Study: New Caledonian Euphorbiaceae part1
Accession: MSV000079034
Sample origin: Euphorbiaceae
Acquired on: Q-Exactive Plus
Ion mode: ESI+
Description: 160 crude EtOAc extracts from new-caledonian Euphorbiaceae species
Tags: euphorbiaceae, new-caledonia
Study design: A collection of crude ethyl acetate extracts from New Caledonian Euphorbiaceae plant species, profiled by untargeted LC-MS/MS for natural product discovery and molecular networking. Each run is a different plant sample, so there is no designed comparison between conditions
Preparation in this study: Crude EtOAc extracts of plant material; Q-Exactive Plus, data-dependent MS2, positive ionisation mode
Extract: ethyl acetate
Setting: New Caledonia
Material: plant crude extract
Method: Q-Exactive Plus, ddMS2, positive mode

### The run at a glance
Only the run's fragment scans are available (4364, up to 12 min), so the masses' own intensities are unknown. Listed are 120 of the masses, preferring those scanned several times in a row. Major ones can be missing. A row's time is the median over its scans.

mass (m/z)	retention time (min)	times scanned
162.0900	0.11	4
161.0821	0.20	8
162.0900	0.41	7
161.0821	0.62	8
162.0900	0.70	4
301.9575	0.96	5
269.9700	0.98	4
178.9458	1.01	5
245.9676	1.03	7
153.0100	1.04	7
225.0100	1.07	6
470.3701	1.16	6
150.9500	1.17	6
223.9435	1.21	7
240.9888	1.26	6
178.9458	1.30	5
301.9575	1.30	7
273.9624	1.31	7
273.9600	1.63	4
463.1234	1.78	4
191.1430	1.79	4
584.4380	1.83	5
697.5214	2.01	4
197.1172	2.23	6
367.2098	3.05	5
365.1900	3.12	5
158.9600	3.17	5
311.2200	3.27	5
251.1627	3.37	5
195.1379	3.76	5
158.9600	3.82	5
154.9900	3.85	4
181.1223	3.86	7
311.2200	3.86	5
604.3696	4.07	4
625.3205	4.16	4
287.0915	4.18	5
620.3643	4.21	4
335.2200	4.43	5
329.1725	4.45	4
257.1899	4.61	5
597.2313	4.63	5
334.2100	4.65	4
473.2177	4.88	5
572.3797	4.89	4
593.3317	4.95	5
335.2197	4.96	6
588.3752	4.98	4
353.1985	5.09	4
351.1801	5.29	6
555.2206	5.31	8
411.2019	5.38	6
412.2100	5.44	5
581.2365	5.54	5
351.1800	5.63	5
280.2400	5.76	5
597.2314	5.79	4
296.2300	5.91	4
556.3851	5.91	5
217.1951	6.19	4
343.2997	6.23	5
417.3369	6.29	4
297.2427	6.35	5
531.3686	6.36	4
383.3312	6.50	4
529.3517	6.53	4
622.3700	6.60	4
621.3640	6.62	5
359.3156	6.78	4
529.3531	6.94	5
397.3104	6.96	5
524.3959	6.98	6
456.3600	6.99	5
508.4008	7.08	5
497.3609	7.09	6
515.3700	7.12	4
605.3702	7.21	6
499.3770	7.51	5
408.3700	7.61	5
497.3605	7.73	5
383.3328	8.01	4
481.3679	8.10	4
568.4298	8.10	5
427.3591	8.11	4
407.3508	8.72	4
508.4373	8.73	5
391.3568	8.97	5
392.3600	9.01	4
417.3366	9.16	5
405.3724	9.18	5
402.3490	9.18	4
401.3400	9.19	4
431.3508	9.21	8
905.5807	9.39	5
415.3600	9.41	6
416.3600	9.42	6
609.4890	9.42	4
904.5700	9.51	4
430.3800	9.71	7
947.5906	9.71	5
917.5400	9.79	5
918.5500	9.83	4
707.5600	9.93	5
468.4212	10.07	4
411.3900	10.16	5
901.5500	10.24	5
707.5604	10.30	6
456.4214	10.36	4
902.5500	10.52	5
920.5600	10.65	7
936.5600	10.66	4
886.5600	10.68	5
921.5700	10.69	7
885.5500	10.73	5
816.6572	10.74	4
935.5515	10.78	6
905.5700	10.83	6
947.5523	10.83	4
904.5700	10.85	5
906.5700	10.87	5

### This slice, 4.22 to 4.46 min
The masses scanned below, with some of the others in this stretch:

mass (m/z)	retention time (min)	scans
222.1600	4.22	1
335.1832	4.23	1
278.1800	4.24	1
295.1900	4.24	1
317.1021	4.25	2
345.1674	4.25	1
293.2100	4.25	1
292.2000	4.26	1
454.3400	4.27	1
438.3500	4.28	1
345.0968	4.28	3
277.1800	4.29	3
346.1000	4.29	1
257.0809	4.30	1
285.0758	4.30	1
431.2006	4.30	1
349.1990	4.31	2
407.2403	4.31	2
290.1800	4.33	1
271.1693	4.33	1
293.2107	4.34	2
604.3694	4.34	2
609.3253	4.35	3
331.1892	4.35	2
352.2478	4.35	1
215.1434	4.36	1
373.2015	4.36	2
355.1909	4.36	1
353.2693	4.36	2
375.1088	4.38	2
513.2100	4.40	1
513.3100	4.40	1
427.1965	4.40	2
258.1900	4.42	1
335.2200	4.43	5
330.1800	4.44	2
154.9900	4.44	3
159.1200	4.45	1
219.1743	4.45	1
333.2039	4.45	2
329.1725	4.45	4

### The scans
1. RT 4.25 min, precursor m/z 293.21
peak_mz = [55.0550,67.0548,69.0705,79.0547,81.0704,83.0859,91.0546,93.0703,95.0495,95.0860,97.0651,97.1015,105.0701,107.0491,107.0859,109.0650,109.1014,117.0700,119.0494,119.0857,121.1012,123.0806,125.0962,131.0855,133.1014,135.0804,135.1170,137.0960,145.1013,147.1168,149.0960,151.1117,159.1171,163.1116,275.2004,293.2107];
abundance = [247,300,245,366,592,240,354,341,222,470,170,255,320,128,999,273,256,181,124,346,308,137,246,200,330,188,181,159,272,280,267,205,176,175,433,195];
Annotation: Lipid FA 18:3;O2 (C18H30O4, [M+H-H2O]+), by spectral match. (fatty acid).
Peak assignments:
- 293.2107: C18H29O3+ precursor
- 275.2004: C18H27O2+ (H2O lost)
- 163.1116: C11H15O+ (C7H14O2 lost)
- 151.1117: C10H15O+ (C8H14O2 lost)
- 149.0960: C10H13O+ (C8H16O2 lost)
- 137.0960: C9H13O+ (C9H16O2 lost)
- 135.0804: C9H11O+ (C9H18O2 lost)
- 131.0855: C10H11+ (C8H18O3 lost)
- 125.0962: C8H13O+ (C10H16O2 lost)
- 123.0806: C8H11O+ (C10H18O2 lost)
- 119.0857: C9H11+ (C9H18O3 lost)
- 117.0700: C9H9+ (C9H20O3 lost)
- 109.1014: C8H13+ (C10H16O3 lost)
- 109.0650: C7H9O+ (C11H20O2 lost)
- 107.0859: C8H11+ (C10H18O3 lost)
- 107.0491: C7H7O+ (C11H22O2 lost)
- 105.0701: C8H9+ (C10H20O3 lost)
- 97.1015: C7H13+ (C11H16O3 lost)
- 97.0651: C6H9O+ (C12H20O2 lost)
- 95.0860: C7H11+ (C11H18O3 lost)
- 95.0495: C6H7O+ (C12H22O2 lost)
- 93.0703: C7H9+
- 91.0546: C7H7+
- 83.0859: C6H11+
- 81.0704: C6H9+
- 79.0547: C6H7+
- 69.0705: C5H9+
- 67.0548: C5H7+
- 55.0550: C4H7+

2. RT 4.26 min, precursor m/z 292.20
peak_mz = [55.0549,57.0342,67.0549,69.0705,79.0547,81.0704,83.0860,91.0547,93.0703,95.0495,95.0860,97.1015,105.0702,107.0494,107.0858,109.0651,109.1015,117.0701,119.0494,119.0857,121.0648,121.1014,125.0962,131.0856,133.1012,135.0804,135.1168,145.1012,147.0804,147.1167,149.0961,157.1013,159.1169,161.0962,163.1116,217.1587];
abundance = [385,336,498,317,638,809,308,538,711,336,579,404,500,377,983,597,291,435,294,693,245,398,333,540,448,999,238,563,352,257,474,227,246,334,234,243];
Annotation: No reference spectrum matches. No formula scored well. Small ions: 157.1013 C12H13+, 131.0856 C10H11+, 119.0857 C9H11+, 109.1015 C8H13+, 107.0858 C8H11+, 97.1015 C7H13+, 95.0860 C7H11+, 93.0703 C7H9+, 91.0547 C7H7+, 83.0860 C6H11+, 81.0704 C6H9+, 79.0547 C6H7+, 69.0705 C5H9+, 67.0549 C5H7+, 57.0342 C3H5O+, 55.0549 C4H7+. Often a marker: 91.0547 (benzyl or tropylium); isomers are possible.

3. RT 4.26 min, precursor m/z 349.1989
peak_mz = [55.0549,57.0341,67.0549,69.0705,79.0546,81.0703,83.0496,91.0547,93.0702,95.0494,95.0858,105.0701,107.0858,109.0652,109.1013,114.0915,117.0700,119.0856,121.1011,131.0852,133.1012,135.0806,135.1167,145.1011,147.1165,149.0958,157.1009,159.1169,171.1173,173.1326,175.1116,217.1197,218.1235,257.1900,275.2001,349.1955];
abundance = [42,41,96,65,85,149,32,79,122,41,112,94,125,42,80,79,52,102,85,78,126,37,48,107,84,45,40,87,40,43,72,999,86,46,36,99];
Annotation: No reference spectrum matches. No formula scored well. Small ions: 131.0852 C10H11+, 119.0856 C9H11+, 117.0700 C9H9+, 109.1013 C8H13+, 107.0858 C8H11+, 105.0701 C8H9+, 95.0858 C7H11+, 93.0702 C7H9+, 91.0547 C7H7+, 81.0703 C6H9+, 79.0546 C6H7+, 69.0705 C5H9+, 67.0549 C5H7+.

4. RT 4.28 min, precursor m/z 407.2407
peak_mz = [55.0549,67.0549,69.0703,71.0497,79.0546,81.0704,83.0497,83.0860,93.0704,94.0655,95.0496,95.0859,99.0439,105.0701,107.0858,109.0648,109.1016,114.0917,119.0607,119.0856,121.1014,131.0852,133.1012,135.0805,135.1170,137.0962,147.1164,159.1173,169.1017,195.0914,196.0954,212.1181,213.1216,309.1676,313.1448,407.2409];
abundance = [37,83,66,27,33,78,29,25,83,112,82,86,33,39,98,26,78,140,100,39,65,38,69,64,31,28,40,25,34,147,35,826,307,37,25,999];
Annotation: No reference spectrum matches. No formula scored well. Small ions: 109.1016 C8H13+, 107.0858 C8H11+, 95.0859 C7H11+, 94.0655 C6H8N+, 93.0704 C7H9+, 81.0704 C6H9+, 69.0703 C5H9+, 67.0549 C5H7+.

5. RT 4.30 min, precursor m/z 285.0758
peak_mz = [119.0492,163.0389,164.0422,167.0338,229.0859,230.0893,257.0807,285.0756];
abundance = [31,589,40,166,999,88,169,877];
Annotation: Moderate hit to Prunetin, COc1cc(O)c2c(=O)c(-c3ccc(O)cc3)coc2c1; C16H12O5 as [M+H]+. The formula is firmer than the structure. Belongs to Phenylpropanoids and polyketides / Isoflavonoids.
Peak assignments:
- 285.0756: C16H13O5+ precursor
- 257.0807: C15H13O4+ (CO lost)
- 229.0859: C14H13O3+ (C2O2 lost)
- 167.0338: C8H7O4+ (C8H6O lost)
- 163.0389: C9H7O3+ (C7H6O2 lost)

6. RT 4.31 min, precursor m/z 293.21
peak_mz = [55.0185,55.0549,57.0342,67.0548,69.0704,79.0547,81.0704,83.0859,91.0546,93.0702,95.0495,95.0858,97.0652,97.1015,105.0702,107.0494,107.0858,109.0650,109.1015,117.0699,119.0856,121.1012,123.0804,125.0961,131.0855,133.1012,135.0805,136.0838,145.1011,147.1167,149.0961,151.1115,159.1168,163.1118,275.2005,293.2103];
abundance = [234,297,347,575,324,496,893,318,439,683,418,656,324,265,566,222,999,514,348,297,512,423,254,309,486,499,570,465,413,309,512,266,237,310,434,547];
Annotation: FA 18:3;O2, C18H30O4, [M+H-H2O]+ (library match). Only the carbons, unsaturation and extra oxygens of the chain are known. (fatty acid).
Peak assignments:
- 293.2103: C18H29O3+ precursor
- 275.2005: C18H27O2+ (H2O lost)
- 163.1118: C11H15O+ (C7H14O2 lost)
- 151.1115: C10H15O+ (C8H14O2 lost)
- 149.0961: C10H13O+ (C8H16O2 lost)
- 135.0805: C9H11O+ (C9H18O2 lost)
- 131.0855: C10H11+ (C8H18O3 lost)
- 125.0961: C8H13O+ (C10H16O2 lost)
- 123.0804: C8H11O+ (C10H18O2 lost)
- 119.0856: C9H11+ (C9H18O3 lost)
- 117.0699: C9H9+ (C9H20O3 lost)
- 109.1015: C8H13+ (C10H16O3 lost)
- 109.0650: C7H9O+ (C11H20O2 lost)
- 107.0858: C8H11+ (C10H18O3 lost)
- 107.0494: C7H7O+ (C11H22O2 lost)
- 105.0702: C8H9+ (C10H20O3 lost)
- 97.1015: C7H13+ (C11H16O3 lost)
- 97.0652: C6H9O+ (C12H20O2 lost)
- 95.0858: C7H11+ (C11H18O3 lost)
- 95.0495: C6H7O+ (C12H22O2 lost)
- 93.0702: C7H9+
- 91.0546: C7H7+
- 83.0859: C6H11+
- 81.0704: C6H9+
- 79.0547: C6H7+
- 69.0704: C5H9+
- 67.0548: C5H7+
- 57.0342: C3H5O+
- 55.0549: C4H7+
- 55.0185: C3H3O+

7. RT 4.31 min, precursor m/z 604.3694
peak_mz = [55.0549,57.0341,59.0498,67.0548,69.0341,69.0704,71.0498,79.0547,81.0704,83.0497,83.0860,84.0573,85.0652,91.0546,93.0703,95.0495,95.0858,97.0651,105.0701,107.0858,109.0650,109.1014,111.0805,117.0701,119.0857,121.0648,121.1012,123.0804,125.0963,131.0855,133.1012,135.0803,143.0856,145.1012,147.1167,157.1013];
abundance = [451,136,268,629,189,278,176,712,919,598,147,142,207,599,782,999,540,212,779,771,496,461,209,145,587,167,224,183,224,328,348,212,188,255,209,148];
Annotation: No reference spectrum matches. No formula scored well. Small ions: 157.1013 C12H13+, 143.0856 C11H11+, 131.0855 C10H11+, 119.0857 C9H11+, 117.0701 C9H9+, 109.1014 C8H13+, 107.0858 C8H11+, 105.0701 C8H9+, 95.0858 C7H11+, 93.0703 C7H9+, 91.0546 C7H7+, 83.0860 C6H11+, 81.0704 C6H9+, 79.0547 C6H7+, 71.0498 C4H7O+, 69.0704 C5H9+, 69.0341 C4H5O+, 67.0548 C5H7+, 59.0498 C3H7O+, 57.0341 C3H5O+, 55.0549 C4H7+. Often a marker: 91.0546 (benzyl or tropylium); isomers are possible.

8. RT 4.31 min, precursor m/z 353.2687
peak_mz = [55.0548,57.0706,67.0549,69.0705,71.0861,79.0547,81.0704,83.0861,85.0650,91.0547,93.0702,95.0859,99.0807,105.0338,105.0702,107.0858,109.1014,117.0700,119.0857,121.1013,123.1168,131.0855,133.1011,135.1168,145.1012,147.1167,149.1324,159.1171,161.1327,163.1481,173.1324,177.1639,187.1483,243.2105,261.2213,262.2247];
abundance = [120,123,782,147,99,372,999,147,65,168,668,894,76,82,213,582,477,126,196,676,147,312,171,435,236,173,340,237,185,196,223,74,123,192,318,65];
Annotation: Lipid MG 18:3 (C21H36O4, [M+H]+), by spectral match. Double-bond position and branching are not determined. Belongs to monoacylglycerol.
Peak assignments:
- 261.2213: C18H29O+ (C3H8O3 lost)
- 243.2105: C18H27+
- 187.1483: C14H19+
- 177.1639: C13H21+ (C8H16O4 lost)
- 173.1324: C13H17+
- 163.1481: C12H19+ (C9H18O4 lost)
- 161.1327: C12H17+ (C9H20O4 lost)
- 149.1324: C11H17+
- 131.0855: C10H11+
- 123.1168: C9H15+
- 119.0857: C9H11+
- 117.0700: C9H9+
- 109.1014: C8H13+
- 107.0858: C8H11+
- 105.0702: C8H9+
- 99.0807: C6H11O+
- 95.0859: C7H11+
- 93.0702: C7H9+
- 91.0547: C7H7+
- 85.0650: C5H9O+
- 83.0861: C6H11+
- 81.0704: C6H9+
- 79.0547: C6H7+
- 69.0705: C5H9+
- 67.0549: C5H7+
- 57.0706: C4H9+
- 55.0548: C4H7+

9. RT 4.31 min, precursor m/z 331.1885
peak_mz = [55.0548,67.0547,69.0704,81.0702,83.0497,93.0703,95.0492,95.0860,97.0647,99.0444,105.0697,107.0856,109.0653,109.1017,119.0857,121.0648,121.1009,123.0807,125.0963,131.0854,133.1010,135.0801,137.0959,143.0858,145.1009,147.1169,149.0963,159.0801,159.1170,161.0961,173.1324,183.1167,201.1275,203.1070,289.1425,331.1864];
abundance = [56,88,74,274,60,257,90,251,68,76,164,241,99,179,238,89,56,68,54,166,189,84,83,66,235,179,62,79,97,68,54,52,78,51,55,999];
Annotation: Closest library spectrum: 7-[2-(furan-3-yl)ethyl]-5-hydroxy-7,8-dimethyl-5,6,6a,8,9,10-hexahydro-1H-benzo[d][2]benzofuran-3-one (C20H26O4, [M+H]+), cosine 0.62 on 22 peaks; too weak to name it. No formula scored well. Small ions: 173.1324 C13H17+, 143.0858 C11H11+, 131.0854 C10H11+, 119.0857 C9H11+, 109.1017 C8H13+, 107.0856 C8H11+, 105.0697 C8H9+, 95.0860 C7H11+, 93.0703 C7H9+, 81.0702 C6H9+, 69.0704 C5H9+, 67.0547 C5H7+, 55.0548 C4H7+.

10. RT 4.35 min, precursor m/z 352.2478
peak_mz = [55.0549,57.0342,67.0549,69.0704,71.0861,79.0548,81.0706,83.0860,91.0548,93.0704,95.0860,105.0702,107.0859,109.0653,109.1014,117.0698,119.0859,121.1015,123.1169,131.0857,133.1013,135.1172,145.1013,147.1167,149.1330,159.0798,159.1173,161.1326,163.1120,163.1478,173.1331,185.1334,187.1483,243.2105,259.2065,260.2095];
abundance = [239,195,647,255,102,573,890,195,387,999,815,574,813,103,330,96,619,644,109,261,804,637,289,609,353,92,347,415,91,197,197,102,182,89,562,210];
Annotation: Level 3: C20H30O4 | [M+NH4]+ | 7-hydroxy-1,4a-dimethyl-9-oxo-7-propan-2-yl-2,3,4,4b,5,6,10,10a-octahydrophenanthrene-1-carboxylic acid or isomer | CC(C)C1(O)C=C2C(=O)CC3C(C)(C(=O)O)CCCC3(C)C2CC1 The spectrum does not separate it from 5,9-dimethyltetracyclo[11.2.1.0,.0,]hexadecane-5,14-dicarboxylic acid (CC1(C(=O)O)CCCC2(C)C3CCC4CC3(CCC12)CC4C(=O)O). (Prenol lipids).
Peak assignments:
- 185.1334: C14H17+
- 173.1331: C13H17+ (C7H17NO4 lost)
- 131.0857: C10H11+
- 123.1169: C9H15+
- 119.0859: C9H11+
- 117.0698: C9H9+
- 109.1014: C8H13+
- 109.0653: C7H9O+
- 107.0859: C8H11+
- 105.0702: C8H9+
- 95.0860: C7H11+
- 93.0704: C7H9+
- 91.0548: C7H7+
- 81.0706: C6H9+
- 79.0548: C6H7+
- 69.0704: C5H9+
- 67.0549: C5H7+
- 55.0549: C4H7+

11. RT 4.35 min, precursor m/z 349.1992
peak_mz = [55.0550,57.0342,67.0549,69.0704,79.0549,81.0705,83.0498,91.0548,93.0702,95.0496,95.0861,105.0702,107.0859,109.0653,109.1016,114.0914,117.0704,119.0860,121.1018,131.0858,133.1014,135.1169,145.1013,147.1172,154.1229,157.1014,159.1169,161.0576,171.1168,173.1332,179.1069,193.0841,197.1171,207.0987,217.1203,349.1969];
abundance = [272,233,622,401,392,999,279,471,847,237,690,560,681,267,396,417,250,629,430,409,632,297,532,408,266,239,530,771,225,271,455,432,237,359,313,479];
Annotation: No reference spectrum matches. No formula scored well. Small ions: 173.1332 C13H17+, 171.1168 C13H15+, 157.1014 C12H13+, 131.0858 C10H11+, 119.0860 C9H11+, 117.0704 C9H9+, 109.1016 C8H13+, 107.0859 C8H11+, 105.0702 C8H9+, 95.0861 C7H11+, 93.0702 C7H9+, 91.0548 C7H7+, 83.0498 C5H7O+, 81.0705 C6H9+, 79.0549 C6H7+, 69.0704 C5H9+, 67.0549 C5H7+, 57.0342 C3H5O+, 55.0550 C4H7+. Often a marker: 91.0548 (benzyl or tropylium); isomers are possible.

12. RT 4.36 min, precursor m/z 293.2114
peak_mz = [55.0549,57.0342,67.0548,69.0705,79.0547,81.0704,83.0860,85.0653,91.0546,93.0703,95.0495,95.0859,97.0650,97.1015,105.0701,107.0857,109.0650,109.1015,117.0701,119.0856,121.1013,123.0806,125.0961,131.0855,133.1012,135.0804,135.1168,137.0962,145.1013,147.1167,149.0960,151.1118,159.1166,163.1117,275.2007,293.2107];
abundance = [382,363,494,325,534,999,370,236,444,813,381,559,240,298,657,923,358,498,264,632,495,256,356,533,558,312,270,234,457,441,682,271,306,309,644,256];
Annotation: FA 18:3;O2, C18H30O4, [M+H-H2O]+ (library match). (fatty acid).
Peak assignments:
- 293.2107: C18H29O3+ precursor
- 275.2007: C18H27O2+ (H2O lost)
- 163.1117: C11H15O+ (C7H14O2 lost)
- 151.1118: C10H15O+ (C8H14O2 lost)
- 149.0960: C10H13O+ (C8H16O2 lost)
- 137.0962: C9H13O+ (C9H16O2 lost)
- 135.0804: C9H11O+ (C9H18O2 lost)
- 131.0855: C10H11+ (C8H18O3 lost)
- 125.0961: C8H13O+ (C10H16O2 lost)
- 123.0806: C8H11O+ (C10H18O2 lost)
- 119.0856: C9H11+ (C9H18O3 lost)
- 117.0701: C9H9+ (C9H20O3 lost)
- 109.1015: C8H13+ (C10H16O3 lost)
- 109.0650: C7H9O+ (C11H20O2 lost)
- 107.0857: C8H11+ (C10H18O3 lost)
- 105.0701: C8H9+ (C10H20O3 lost)
- 97.1015: C7H13+ (C11H16O3 lost)
- 97.0650: C6H9O+ (C12H20O2 lost)
- 95.0859: C7H11+ (C11H18O3 lost)
- 95.0495: C6H7O+ (C12H22O2 lost)
- 93.0703: C7H9+
- 91.0546: C7H7+
- 85.0653: C5H9O+
- 83.0860: C6H11+
- 81.0704: C6H9+
- 79.0547: C6H7+
- 69.0705: C5H9+
- 67.0548: C5H7+
- 57.0342: C3H5O+
- 55.0549: C4H7+

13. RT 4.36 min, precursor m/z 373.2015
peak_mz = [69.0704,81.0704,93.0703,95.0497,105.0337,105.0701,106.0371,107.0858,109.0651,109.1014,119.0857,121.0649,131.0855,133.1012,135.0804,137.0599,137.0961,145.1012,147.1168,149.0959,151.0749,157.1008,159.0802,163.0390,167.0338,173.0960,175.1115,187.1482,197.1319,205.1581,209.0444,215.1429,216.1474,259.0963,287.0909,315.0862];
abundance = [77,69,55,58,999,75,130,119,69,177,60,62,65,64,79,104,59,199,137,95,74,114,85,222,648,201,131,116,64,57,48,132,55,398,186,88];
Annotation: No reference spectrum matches. No formula scored well. Small ions: 131.0855 C10H11+, 119.0857 C9H11+, 109.1014 C8H13+, 107.0858 C8H11+, 105.0701 C8H9+, 93.0703 C7H9+, 81.0704 C6H9+, 69.0704 C5H9+.

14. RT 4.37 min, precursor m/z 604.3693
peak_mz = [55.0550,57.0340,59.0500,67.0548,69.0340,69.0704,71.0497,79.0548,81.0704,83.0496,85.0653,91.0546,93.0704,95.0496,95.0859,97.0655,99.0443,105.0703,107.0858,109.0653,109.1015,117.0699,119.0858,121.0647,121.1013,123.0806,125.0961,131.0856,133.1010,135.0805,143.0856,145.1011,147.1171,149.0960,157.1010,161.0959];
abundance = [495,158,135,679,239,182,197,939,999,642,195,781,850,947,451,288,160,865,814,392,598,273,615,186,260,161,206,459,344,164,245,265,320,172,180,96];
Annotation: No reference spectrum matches. No formula scored well. Small ions: 157.1010 C12H13+, 143.0856 C11H11+, 131.0856 C10H11+, 119.0858 C9H11+, 117.0699 C9H9+, 109.1015 C8H13+, 107.0858 C8H11+, 105.0703 C8H9+, 97.0655 C6H9O+, 95.0859 C7H11+, 93.0704 C7H9+, 91.0546 C7H7+, 81.0704 C6H9+, 79.0548 C6H7+, 71.0497 C4H7O+, 69.0704 C5H9+, 67.0548 C5H7+, 59.0500 C3H7O+, 57.0340 C3H5O+, 55.0550 C4H7+. Often a marker: 91.0546 (benzyl or tropylium); isomers are possible.

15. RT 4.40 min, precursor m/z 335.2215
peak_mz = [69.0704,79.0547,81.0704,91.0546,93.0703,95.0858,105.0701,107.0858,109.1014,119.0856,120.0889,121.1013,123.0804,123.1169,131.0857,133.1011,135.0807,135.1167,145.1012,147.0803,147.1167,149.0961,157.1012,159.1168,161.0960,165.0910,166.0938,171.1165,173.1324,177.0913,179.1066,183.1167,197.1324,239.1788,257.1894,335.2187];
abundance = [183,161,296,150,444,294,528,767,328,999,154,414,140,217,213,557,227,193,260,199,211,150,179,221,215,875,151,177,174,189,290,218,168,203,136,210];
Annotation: Elutes with scan 10, and the two masses fit one molecule, C20H30O4, as [M+NH4]+ there and [M+H]+ here. Formula C20H30O4, ion [M+H]+. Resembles 7-hydroxy-1,4a-dimethyl-9-oxo-7-propan-2-yl-2,3,4,4b,5,6,10,10a-octahydrophenanthrene-1-carboxylic acid (CC(C)C1(O)C=C2C(=O)CC3C(C)(C(=O)O)CCCC3(C)C2CC1) but not peak for peak; possibly an isomer. Class: Lipids and lipid-like molecules / Prenol lipids.
Peak assignments:
- 335.2187: C20H31O4+ precursor
- 183.1167: C14H15+
- 173.1324: C13H17+ (C7H14O4 lost)
- 171.1165: C13H15+ (C7H16O4 lost)
- 161.0960: C11H13O+ (C9H18O3 lost)
- 157.1012: C12H13+ (C8H18O4 lost)
- 149.0961: C10H13O+ (C10H18O3 lost)
- 147.0803: C10H11O+ (C10H20O3 lost)
- 135.0807: C9H11O+
- 131.0857: C10H11+
- 123.0804: C8H11O+
- 119.0856: C9H11+
- 109.1014: C8H13+
- 107.0858: C8H11+
- 105.0701: C8H9+
- 95.0858: C7H11+
- 93.0703: C7H9+
- 91.0546: C7H7+
- 81.0704: C6H9+
- 79.0547: C6H7+
- 69.0704: C5H9+

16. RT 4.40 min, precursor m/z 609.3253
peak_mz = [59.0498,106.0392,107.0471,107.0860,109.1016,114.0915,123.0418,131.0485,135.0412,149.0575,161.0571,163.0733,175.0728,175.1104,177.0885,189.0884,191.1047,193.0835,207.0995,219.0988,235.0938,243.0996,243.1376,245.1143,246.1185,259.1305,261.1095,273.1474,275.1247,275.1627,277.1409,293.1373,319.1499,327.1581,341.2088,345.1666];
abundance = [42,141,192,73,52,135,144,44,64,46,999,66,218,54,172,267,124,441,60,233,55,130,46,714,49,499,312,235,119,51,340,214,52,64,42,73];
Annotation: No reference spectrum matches. No formula scored well. Small ions: 109.1016 C8H13+, 107.0860 C8H11+.

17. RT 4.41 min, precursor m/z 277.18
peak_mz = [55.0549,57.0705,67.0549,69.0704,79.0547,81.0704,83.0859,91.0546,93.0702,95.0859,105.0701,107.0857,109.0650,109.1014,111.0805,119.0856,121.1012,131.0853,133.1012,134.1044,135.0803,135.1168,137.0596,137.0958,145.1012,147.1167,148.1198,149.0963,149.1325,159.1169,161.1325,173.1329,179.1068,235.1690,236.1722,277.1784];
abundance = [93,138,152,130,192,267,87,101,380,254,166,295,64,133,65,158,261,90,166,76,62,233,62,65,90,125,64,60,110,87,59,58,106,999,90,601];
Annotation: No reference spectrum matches. No formula scored well. Small ions: 173.1329 C13H17+, 161.1325 C12H17+, 149.1325 C11H17+, 131.0853 C10H11+, 119.0856 C9H11+, 109.1014 C8H13+, 107.0857 C8H11+, 105.0701 C8H9+, 95.0859 C7H11+, 93.0702 C7H9+, 91.0546 C7H7+, 83.0859 C6H11+, 81.0704 C6H9+, 79.0547 C6H7+, 69.0704 C5H9+, 67.0549 C5H7+, 57.0705 C4H9+, 55.0549 C4H7+.

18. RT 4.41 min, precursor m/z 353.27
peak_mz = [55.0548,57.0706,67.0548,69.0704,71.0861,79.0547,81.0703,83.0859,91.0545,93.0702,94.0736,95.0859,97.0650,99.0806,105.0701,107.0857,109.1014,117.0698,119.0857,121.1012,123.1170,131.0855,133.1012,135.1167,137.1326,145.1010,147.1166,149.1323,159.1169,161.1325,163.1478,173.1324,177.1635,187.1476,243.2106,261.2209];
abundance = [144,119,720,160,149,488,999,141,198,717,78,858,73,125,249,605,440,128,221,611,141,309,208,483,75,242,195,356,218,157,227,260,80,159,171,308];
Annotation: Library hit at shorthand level: MG 18:3 | C21H36O4 | [M+H]+. Compound class: monoacylglycerol.
Peak assignments:
- 261.2209: C18H29O+ (C3H8O3 lost)
- 243.2106: C18H27+
- 187.1476: C14H19+
- 177.1635: C13H21+ (C8H16O4 lost)
- 173.1324: C13H17+
- 163.1478: C12H19+ (C9H18O4 lost)
- 161.1325: C12H17+ (C9H20O4 lost)
- 149.1323: C11H17+
- 137.1326: C10H17+
- 131.0855: C10H11+
- 123.1170: C9H15+
- 119.0857: C9H11+
- 117.0698: C9H9+
- 109.1014: C8H13+
- 107.0857: C8H11+
- 105.0701: C8H9+
- 99.0806: C6H11O+
- 95.0859: C7H11+
- 93.0702: C7H9+
- 91.0545: C7H7+
- 83.0859: C6H11+
- 81.0703: C6H9+
- 79.0547: C6H7+
- 69.0704: C5H9+
- 67.0548: C5H7+
- 57.0706: C4H9+
- 55.0548: C4H7+

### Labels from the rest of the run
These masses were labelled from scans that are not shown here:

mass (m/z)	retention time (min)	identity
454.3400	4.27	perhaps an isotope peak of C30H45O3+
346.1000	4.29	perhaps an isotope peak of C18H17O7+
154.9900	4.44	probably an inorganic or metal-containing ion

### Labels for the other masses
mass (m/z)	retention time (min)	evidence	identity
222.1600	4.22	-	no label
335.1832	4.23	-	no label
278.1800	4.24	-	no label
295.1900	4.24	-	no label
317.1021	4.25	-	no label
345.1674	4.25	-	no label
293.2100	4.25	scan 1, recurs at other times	putatively FA 18:3;O2, C18H30O4 [M+H-H2O]+ (perhaps background, or a peak's tail)
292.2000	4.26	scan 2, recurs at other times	no label (perhaps background, or a peak's tail)
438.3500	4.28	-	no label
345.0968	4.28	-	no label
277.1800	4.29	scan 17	no label
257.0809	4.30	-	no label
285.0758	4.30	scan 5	tentatively Prunetin or an isomer, C16H12O5 [M+H]+
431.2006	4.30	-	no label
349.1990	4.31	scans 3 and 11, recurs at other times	no label (perhaps background, or a peak's tail)
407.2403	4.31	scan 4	no label
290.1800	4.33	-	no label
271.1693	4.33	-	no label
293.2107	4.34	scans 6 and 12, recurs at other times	putatively FA 18:3;O2, C18H30O4 [M+H-H2O]+ (perhaps background, or a peak's tail)
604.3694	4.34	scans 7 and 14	no label
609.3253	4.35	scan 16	no label
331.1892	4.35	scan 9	no label
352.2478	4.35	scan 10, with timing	probably [M+NH4]+ of the molecule that gives 335.2200 (C20H30O4)
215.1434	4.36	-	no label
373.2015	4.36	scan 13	no label
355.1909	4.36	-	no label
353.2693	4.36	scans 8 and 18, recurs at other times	putatively MG 18:3, C21H36O4 [M+H]+ (perhaps background, or a peak's tail)
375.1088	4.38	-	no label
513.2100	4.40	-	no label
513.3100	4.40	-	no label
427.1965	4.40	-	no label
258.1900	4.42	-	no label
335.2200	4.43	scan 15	tentatively 7-hydroxy-1,4a-dimethyl-9-oxo-7-propan-2-yl-2,3,4,4b,5,6,10,10a-octahydrophenanthrene-1-carboxylic acid or an isomer, C20H30O4 [M+H]+
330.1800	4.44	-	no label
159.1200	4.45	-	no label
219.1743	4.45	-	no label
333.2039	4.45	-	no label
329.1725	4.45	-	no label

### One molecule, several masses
- At 4.43 min, 2 masses probably come from one molecule, tentatively 7-hydroxy-1,4a-dimethyl-9-oxo-7-propan-2-yl-2,3,4,4b,5,6,10,10a-octahydrophenanthrene-1-carboxylic acid or an isomer (C20H30O4): 335.2200 [M+H]+ and 352.2478 [M+NH4]+.